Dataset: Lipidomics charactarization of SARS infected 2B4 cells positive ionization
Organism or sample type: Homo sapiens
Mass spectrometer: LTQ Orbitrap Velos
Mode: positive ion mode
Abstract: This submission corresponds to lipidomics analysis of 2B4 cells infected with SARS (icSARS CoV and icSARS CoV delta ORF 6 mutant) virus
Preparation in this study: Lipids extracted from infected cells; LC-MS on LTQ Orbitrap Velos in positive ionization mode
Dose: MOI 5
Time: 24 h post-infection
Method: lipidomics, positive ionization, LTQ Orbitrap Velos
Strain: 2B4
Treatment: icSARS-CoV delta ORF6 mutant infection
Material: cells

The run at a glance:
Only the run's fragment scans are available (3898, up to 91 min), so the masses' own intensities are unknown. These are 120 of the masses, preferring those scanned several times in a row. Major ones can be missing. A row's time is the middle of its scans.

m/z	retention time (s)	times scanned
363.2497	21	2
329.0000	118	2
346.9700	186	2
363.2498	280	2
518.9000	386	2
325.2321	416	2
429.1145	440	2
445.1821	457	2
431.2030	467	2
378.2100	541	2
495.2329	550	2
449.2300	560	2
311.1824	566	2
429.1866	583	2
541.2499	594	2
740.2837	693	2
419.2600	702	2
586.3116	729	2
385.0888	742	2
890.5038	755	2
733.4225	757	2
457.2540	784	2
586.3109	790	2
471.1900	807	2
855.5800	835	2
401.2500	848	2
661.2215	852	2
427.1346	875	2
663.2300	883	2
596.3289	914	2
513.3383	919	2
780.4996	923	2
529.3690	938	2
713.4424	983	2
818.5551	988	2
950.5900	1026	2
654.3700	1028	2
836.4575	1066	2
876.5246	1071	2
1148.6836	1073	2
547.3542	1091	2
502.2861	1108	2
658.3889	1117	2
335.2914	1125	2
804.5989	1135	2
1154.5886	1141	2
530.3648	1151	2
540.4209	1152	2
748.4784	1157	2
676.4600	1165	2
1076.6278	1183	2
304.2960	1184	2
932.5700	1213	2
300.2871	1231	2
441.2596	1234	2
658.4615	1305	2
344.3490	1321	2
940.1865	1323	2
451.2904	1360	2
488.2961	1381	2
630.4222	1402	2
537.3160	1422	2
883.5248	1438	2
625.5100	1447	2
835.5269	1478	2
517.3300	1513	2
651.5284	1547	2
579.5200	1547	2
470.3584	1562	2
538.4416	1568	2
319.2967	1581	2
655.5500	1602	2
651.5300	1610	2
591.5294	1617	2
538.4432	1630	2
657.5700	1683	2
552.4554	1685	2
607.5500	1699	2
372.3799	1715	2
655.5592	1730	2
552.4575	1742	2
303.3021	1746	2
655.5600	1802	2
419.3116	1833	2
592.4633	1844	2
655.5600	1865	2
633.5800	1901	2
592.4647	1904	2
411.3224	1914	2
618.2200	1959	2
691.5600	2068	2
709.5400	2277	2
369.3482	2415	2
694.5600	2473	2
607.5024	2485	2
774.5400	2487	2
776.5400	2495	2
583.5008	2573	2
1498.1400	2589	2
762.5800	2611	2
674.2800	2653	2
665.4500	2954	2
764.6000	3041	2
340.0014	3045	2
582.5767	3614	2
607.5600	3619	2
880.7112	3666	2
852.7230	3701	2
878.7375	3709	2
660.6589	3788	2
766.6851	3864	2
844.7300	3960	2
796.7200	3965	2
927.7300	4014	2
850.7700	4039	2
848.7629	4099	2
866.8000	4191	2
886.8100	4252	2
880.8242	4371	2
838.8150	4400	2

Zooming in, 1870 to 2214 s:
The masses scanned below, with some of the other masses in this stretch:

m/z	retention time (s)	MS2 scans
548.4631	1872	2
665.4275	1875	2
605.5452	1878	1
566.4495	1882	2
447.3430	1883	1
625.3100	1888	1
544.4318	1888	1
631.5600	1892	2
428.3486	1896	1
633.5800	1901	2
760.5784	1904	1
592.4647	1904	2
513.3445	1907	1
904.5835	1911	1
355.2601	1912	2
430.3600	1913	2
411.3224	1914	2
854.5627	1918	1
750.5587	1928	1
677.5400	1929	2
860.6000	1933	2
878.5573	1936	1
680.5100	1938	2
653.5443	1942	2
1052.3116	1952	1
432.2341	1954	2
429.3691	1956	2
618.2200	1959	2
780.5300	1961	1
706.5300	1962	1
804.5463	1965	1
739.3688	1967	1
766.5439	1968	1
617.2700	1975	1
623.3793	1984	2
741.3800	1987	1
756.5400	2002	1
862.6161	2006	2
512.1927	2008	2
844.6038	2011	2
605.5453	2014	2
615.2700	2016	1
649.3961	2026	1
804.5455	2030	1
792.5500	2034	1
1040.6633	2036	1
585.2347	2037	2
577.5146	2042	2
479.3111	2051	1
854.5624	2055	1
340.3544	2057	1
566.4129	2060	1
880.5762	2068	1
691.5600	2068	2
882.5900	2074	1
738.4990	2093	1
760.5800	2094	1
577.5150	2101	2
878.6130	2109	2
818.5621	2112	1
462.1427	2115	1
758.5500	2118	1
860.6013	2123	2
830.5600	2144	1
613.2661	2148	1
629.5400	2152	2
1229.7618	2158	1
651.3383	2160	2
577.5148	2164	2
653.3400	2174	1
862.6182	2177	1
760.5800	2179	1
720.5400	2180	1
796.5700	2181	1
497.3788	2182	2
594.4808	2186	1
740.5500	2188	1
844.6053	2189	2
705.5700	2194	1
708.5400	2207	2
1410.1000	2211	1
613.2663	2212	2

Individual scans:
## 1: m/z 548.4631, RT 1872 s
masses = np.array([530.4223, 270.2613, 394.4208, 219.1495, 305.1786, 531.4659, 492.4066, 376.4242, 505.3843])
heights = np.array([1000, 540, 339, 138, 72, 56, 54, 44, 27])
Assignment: Ion formula probably C34H62NO4+. A better scan would help confirm this. Some main peaks are unassigned, so the spectrum may be mixed.

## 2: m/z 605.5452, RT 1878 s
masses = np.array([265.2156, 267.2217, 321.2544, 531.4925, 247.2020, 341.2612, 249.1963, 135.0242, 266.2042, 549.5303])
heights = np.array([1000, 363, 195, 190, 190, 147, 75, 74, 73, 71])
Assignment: Ion formula probably C39H73O4+.

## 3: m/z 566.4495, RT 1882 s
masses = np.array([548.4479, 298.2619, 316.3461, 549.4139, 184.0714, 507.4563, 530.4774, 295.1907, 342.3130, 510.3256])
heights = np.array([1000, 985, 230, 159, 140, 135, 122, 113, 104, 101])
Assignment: Composition C30H65NO6P+; not identified further. A better scan would help confirm this.

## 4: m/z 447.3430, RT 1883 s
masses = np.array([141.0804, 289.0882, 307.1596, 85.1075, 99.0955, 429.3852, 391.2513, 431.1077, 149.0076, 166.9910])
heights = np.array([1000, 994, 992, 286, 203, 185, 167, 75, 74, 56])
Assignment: Ion formula probably C28H47O4+. A better scan would help confirm this. Some main peaks are unassigned, so the spectrum may be mixed.

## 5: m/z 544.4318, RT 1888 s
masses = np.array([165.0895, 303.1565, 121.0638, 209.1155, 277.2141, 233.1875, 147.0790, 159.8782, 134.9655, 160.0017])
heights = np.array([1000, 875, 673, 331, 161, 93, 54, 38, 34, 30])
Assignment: Composition C34H58NO4+; not identified further. Estimated probability 0.98.
Peak assignments: 121.0638 C8H9O+; 147.0790 C10H11O+; 165.0895 C10H13O2+; 209.1155 C12H17O3+; 233.1875 C16H25O+; 277.2141 C18H29O2+; 303.1565 C18H23O4+

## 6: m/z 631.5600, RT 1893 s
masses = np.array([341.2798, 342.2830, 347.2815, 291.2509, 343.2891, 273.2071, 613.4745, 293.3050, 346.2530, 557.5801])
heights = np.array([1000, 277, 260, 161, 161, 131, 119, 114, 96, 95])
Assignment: Ion formula probably C41H75O4+. Some main peaks are unassigned, so the spectrum may be mixed.

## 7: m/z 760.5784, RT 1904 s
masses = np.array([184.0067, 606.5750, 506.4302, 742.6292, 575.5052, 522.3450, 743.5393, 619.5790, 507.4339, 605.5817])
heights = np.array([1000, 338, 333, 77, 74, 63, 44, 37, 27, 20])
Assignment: Composition C42H83NO8P+; not identified further. A better scan would help confirm this.

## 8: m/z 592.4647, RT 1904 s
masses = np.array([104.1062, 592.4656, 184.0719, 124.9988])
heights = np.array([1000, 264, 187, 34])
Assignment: Lipid LPC O-24:1 (C32H66NO6P, [M+H]+); chains and positions are not fixed. Estimated probability 0.94.
Peak assignments: 104.1062 C5H14NO+; 184.0719 C5H15NO4P+; 592.4656 precursor

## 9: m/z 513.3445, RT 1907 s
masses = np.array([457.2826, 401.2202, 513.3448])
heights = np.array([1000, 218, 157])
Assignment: Ion formula probably C32H50O3P+. Estimated probability 0.72.
Structure candidates for C32H49O3P [M+H]+, most likely first: CC(C)COp1oc2c(C(C)(C)C)cc(C(C)(C)C)cc2c2cc(C(C)(C)C)cc(C(C)(C)C)c2o1 0.12; CCCCOp1oc2c(C(C)(C)C)cc(C(C)(C)C)cc2c2cc(C(C)(C)C)cc(C(C)(C)C)c2o1 (in silico) 0.08; CC(C)COp1oc2c(CC(C)C)cc(CC(C)C)cc2c2cc(CC(C)C)cc(CC(C)C)c2o1 0.04; other 0.76
Peak assignments: 401.2202 C24H34O3P+; 457.2826 C28H42O3P+ loss of C4H8; 513.3448 precursor

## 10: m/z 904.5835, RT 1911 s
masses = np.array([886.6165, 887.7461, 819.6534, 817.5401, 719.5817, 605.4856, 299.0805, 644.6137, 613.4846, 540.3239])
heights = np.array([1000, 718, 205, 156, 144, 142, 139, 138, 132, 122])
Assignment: Ion formula probably C47H87NO13P+. Some main peaks are unassigned, so the spectrum may be mixed.

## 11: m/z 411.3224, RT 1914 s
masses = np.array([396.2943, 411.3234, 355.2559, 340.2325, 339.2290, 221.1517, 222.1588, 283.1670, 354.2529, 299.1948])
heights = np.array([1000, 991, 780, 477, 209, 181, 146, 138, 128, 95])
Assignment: Ion formula probably C28H43O2+.

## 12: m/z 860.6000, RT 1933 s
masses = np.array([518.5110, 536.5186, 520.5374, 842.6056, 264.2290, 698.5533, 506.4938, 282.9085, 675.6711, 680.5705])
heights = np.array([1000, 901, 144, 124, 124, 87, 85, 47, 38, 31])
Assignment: Composition C46H86NO13+; not identified further. A better scan would help confirm this.

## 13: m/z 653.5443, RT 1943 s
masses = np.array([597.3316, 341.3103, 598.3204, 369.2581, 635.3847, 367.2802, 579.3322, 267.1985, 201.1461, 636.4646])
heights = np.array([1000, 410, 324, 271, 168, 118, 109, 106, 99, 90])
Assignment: Composition C43H73O4+; not identified further. A better scan would help confirm this. Some main peaks are unassigned, so the spectrum may be mixed.

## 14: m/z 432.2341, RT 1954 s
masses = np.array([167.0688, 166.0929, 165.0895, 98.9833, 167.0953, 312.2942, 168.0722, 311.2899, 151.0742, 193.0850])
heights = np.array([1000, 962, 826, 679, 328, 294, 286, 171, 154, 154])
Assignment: Ion formula probably C24H34NO6+.

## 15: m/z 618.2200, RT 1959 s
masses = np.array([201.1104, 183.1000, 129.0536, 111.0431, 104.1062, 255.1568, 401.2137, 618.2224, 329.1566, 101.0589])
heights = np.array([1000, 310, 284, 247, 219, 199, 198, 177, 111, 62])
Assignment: By mass alone: 129.0536 C6H9O3+, 111.0431 C6H7O2+, 104.1062 C5H14NO+, 101.0589 C5H9O2+. Ranked ion formulas (unconfirmed): C23H40NO18+ 0.43.

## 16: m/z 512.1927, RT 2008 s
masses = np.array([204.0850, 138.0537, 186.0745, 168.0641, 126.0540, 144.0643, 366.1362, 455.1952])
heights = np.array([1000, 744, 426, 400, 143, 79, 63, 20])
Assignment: [M+H-H2O]+ of C20H35NO15; a weak lead is globo-H, CC(=O)NC1C(O)OC(CO)C(O)C1OC1OC(CO)C(O)C(O)C1OC1OC(C)C(O)C(O)C1O or something close to it. Estimated probability 0.52.
Structure candidates for C20H35NO15 [M+H-H2O]+, most likely first: globo-H, CC(=O)NC1C(O)OC(CO)C(O)C1OC1OC(CO)C(O)C(O)C1OC1OC(C)C(O)C(O)C1O 0.27; Glycan Le-X Trisaccharide, CC(=O)NC1C(O)OC(CO)C(OC2OC(CO)C(O)C(O)C2O)C1OC1OC(C)C(O)C(O)C1O 0.08; Glycan Le-A Trisaccharide, CC(=O)NC1C(O)OC(CO)C(OC2OC(C)C(O)C(O)C2O)C1OC1OC(CO)C(O)C(O)C1O 0.06; other 0.59
Peak assignments: 126.0540 C6H8NO2+; 138.0537 C7H8NO2+; 144.0643 C6H10NO3+; 168.0641 C8H10NO3+; 186.0745 C8H12NO4+; 204.0850 C8H14NO5+; 366.1362 C14H24NO10+

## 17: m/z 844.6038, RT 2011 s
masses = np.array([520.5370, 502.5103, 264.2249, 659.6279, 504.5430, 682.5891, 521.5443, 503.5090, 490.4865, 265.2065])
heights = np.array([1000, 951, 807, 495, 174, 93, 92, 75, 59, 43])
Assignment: Ion formula probably C46H86NO12+. A better scan would help confirm this.

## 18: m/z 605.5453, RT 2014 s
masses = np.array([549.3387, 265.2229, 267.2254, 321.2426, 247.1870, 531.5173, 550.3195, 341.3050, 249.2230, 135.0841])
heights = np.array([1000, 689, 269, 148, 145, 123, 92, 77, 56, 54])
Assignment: Composition C39H73O4+; not identified further. A better scan would help confirm this.

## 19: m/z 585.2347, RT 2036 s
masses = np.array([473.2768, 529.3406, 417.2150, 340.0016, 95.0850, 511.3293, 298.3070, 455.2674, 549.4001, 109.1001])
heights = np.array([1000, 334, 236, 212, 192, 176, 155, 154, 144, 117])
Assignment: By mass alone: 109.1001 C8H13+, 95.0850 C7H11+.

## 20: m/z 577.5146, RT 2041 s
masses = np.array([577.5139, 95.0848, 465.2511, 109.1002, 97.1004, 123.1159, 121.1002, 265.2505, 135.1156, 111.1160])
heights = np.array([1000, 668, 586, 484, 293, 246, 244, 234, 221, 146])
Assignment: Likely formula C37H70O5 ([M+H-H2O]+, ion C37H69O4+). Estimated probability 0.93. Class: Glycerolipids.
Peak assignments: 95.0848 C7H11+; 97.1004 C7H13+; 109.1002 C8H13+; 111.1160 C8H15+; 121.1002 C9H13+; 123.1159 C9H15+; 135.1156 C10H15+; 265.2505 C18H33O+; 577.5139 precursor

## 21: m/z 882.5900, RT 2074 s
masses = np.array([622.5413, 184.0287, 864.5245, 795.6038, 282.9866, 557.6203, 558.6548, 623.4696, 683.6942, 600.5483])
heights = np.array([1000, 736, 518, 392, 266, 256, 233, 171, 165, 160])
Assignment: Ion formula probably C52H85NO8P+. A better scan would help confirm this.

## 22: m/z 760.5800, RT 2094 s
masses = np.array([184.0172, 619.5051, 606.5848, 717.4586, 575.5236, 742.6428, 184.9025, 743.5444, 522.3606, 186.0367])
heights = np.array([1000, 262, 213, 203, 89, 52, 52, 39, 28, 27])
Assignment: Ion formula probably C42H83NO8P+. A better scan would help confirm this.

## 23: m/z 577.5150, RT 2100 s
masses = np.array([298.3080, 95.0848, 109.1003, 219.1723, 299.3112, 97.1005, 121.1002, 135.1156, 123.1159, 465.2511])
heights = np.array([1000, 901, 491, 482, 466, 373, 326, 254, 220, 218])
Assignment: Ion formula probably C37H69O4+. Estimated probability 0.80.
Peak assignments: 95.0848 C7H11+; 97.1005 C7H13+; 109.1003 C8H13+; 121.1002 C9H13+; 123.1159 C9H15+; 135.1156 C10H15+; 219.1723 C15H23O+

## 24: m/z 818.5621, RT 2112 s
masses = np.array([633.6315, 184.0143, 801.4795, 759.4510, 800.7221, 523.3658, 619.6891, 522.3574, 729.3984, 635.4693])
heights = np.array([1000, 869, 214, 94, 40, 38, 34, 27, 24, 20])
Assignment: Ion formula probably C47H81NO8P+.

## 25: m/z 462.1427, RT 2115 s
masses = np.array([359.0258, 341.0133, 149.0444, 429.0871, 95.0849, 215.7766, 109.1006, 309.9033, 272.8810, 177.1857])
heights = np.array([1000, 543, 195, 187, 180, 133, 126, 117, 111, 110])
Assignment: By mass alone: 149.0444 C6H5N4O+, 109.1006 C8H13+, 95.0849 C7H11+.

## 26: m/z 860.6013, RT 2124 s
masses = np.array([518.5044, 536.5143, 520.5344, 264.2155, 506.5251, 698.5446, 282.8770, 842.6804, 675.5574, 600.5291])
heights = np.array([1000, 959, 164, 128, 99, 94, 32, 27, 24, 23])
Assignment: Composition C46H86NO13+; not identified further. A better scan would help confirm this.

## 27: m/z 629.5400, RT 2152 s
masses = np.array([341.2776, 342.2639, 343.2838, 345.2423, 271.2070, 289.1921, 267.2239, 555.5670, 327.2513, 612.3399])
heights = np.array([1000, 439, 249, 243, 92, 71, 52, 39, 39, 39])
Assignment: Ranked ion formulas (unconfirmed): C36H73N2O6+ 0.41.

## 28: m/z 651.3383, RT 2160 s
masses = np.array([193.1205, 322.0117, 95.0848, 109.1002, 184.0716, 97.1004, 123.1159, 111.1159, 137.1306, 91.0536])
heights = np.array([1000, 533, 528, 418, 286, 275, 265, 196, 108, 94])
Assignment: By mass alone: 123.1159 C9H15+, 111.1159 C8H15+, 109.1002 C8H13+, 97.1004 C7H13+, 95.0848 C7H11+, 91.0536 C7H7+. Ranked ion formulas (unconfirmed): C30H56N2O9PS+ 0.19.

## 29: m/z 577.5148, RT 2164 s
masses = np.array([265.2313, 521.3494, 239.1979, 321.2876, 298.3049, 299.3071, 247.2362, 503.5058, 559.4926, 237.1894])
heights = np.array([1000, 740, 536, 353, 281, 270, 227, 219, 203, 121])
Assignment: Ion formula probably C37H69O4+. A better scan would help confirm this.

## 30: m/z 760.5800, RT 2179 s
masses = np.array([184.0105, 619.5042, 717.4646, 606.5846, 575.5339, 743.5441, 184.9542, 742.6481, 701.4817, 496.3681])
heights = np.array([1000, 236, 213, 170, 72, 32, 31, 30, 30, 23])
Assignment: Ion formula probably C42H83NO8P+. A better scan would help confirm this.

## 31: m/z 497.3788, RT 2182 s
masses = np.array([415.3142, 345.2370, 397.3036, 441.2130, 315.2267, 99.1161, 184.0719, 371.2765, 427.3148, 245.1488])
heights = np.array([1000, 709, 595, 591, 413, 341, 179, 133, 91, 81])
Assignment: By mass alone: 99.1161 C7H15+.

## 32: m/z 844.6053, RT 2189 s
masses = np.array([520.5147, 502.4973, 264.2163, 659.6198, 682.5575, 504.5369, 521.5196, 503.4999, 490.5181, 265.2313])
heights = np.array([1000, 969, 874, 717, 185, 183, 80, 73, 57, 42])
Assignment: Composition C46H86NO12+; not identified further. A better scan would help confirm this.

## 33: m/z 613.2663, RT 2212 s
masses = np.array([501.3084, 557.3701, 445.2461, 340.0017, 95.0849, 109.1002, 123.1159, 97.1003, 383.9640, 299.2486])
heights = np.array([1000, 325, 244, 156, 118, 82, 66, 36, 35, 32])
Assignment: By mass alone: 123.1159 C9H15+, 109.1002 C8H13+, 95.0849 C7H11+.

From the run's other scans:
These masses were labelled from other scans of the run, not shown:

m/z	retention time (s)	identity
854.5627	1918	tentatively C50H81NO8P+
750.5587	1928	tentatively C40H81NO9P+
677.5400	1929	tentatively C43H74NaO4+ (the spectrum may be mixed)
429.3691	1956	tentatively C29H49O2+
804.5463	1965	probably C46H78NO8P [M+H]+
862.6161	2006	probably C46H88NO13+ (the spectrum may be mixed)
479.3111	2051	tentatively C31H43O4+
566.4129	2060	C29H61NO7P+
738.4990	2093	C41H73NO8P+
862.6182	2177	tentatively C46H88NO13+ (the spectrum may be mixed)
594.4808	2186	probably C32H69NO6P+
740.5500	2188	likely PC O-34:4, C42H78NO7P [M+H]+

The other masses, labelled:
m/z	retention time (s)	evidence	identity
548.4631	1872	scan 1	tentatively C34H62NO4+ (the spectrum may be mixed)
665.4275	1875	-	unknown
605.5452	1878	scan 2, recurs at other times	tentatively C39H73O4+ (perhaps background, or a peak's tail)
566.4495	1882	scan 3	probably C30H65NO6P+
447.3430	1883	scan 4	tentatively C28H47O4+ (the spectrum may be mixed)
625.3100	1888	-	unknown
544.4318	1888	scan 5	C34H58NO4+
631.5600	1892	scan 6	tentatively C41H75O4+ (the spectrum may be mixed)
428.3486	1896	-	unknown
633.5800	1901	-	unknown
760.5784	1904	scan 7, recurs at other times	probably C42H83NO8P+ (perhaps background, or a peak's tail)
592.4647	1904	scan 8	LPC O-24:1, C32H66NO6P [M+H]+
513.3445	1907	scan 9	tentatively C32H50O3P+
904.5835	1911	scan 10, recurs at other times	tentatively C47H87NO13P+ (the spectrum may be mixed) (perhaps background, or a peak's tail)
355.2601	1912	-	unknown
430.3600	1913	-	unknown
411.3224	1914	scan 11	tentatively C28H43O2+
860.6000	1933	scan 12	probably C46H86NO13+
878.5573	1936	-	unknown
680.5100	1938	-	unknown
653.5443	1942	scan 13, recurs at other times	probably C43H73O4+ (the spectrum may be mixed) (perhaps background, or a peak's tail)
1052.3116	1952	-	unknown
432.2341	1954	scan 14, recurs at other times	tentatively C24H34NO6+ (perhaps background, or a peak's tail)
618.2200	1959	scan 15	unknown
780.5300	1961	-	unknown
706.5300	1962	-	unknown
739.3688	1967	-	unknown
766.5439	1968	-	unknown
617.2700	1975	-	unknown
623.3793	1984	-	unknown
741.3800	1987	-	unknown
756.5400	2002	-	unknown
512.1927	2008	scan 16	tentatively globo-H or an isomer, C20H35NO15 [M+H-H2O]+
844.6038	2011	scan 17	tentatively C46H86NO12+
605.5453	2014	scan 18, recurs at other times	probably C39H73O4+ (perhaps background, or a peak's tail)
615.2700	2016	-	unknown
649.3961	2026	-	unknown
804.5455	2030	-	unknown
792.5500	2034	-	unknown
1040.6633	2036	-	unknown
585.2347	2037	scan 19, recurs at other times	unknown (perhaps background, or a peak's tail)
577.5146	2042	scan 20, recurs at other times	probably C37H70O5 [M+H-H2O]+ (perhaps background, or a peak's tail)
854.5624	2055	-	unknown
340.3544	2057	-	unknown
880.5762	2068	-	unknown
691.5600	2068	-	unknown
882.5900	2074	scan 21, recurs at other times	tentatively C52H85NO8P+ (perhaps background, or a peak's tail)
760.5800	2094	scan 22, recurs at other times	tentatively C42H83NO8P+ (perhaps background, or a peak's tail)
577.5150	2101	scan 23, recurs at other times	tentatively C37H69O4+ (perhaps background, or a peak's tail)
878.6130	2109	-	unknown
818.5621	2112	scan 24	tentatively C47H81NO8P+
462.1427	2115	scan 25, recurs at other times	unknown (perhaps background, or a peak's tail)
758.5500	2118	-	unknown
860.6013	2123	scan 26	probably C46H86NO13+
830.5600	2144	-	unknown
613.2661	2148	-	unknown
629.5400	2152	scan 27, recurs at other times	unknown (perhaps background, or a peak's tail)
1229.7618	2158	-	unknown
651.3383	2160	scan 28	unknown
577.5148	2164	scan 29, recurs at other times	tentatively C37H69O4+ (perhaps background, or a peak's tail)
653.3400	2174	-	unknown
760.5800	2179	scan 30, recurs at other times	tentatively C42H83NO8P+ (perhaps background, or a peak's tail)
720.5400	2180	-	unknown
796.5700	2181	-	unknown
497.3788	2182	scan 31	unknown
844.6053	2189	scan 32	probably C46H86NO12+
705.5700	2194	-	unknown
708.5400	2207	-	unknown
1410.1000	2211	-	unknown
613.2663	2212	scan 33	unknown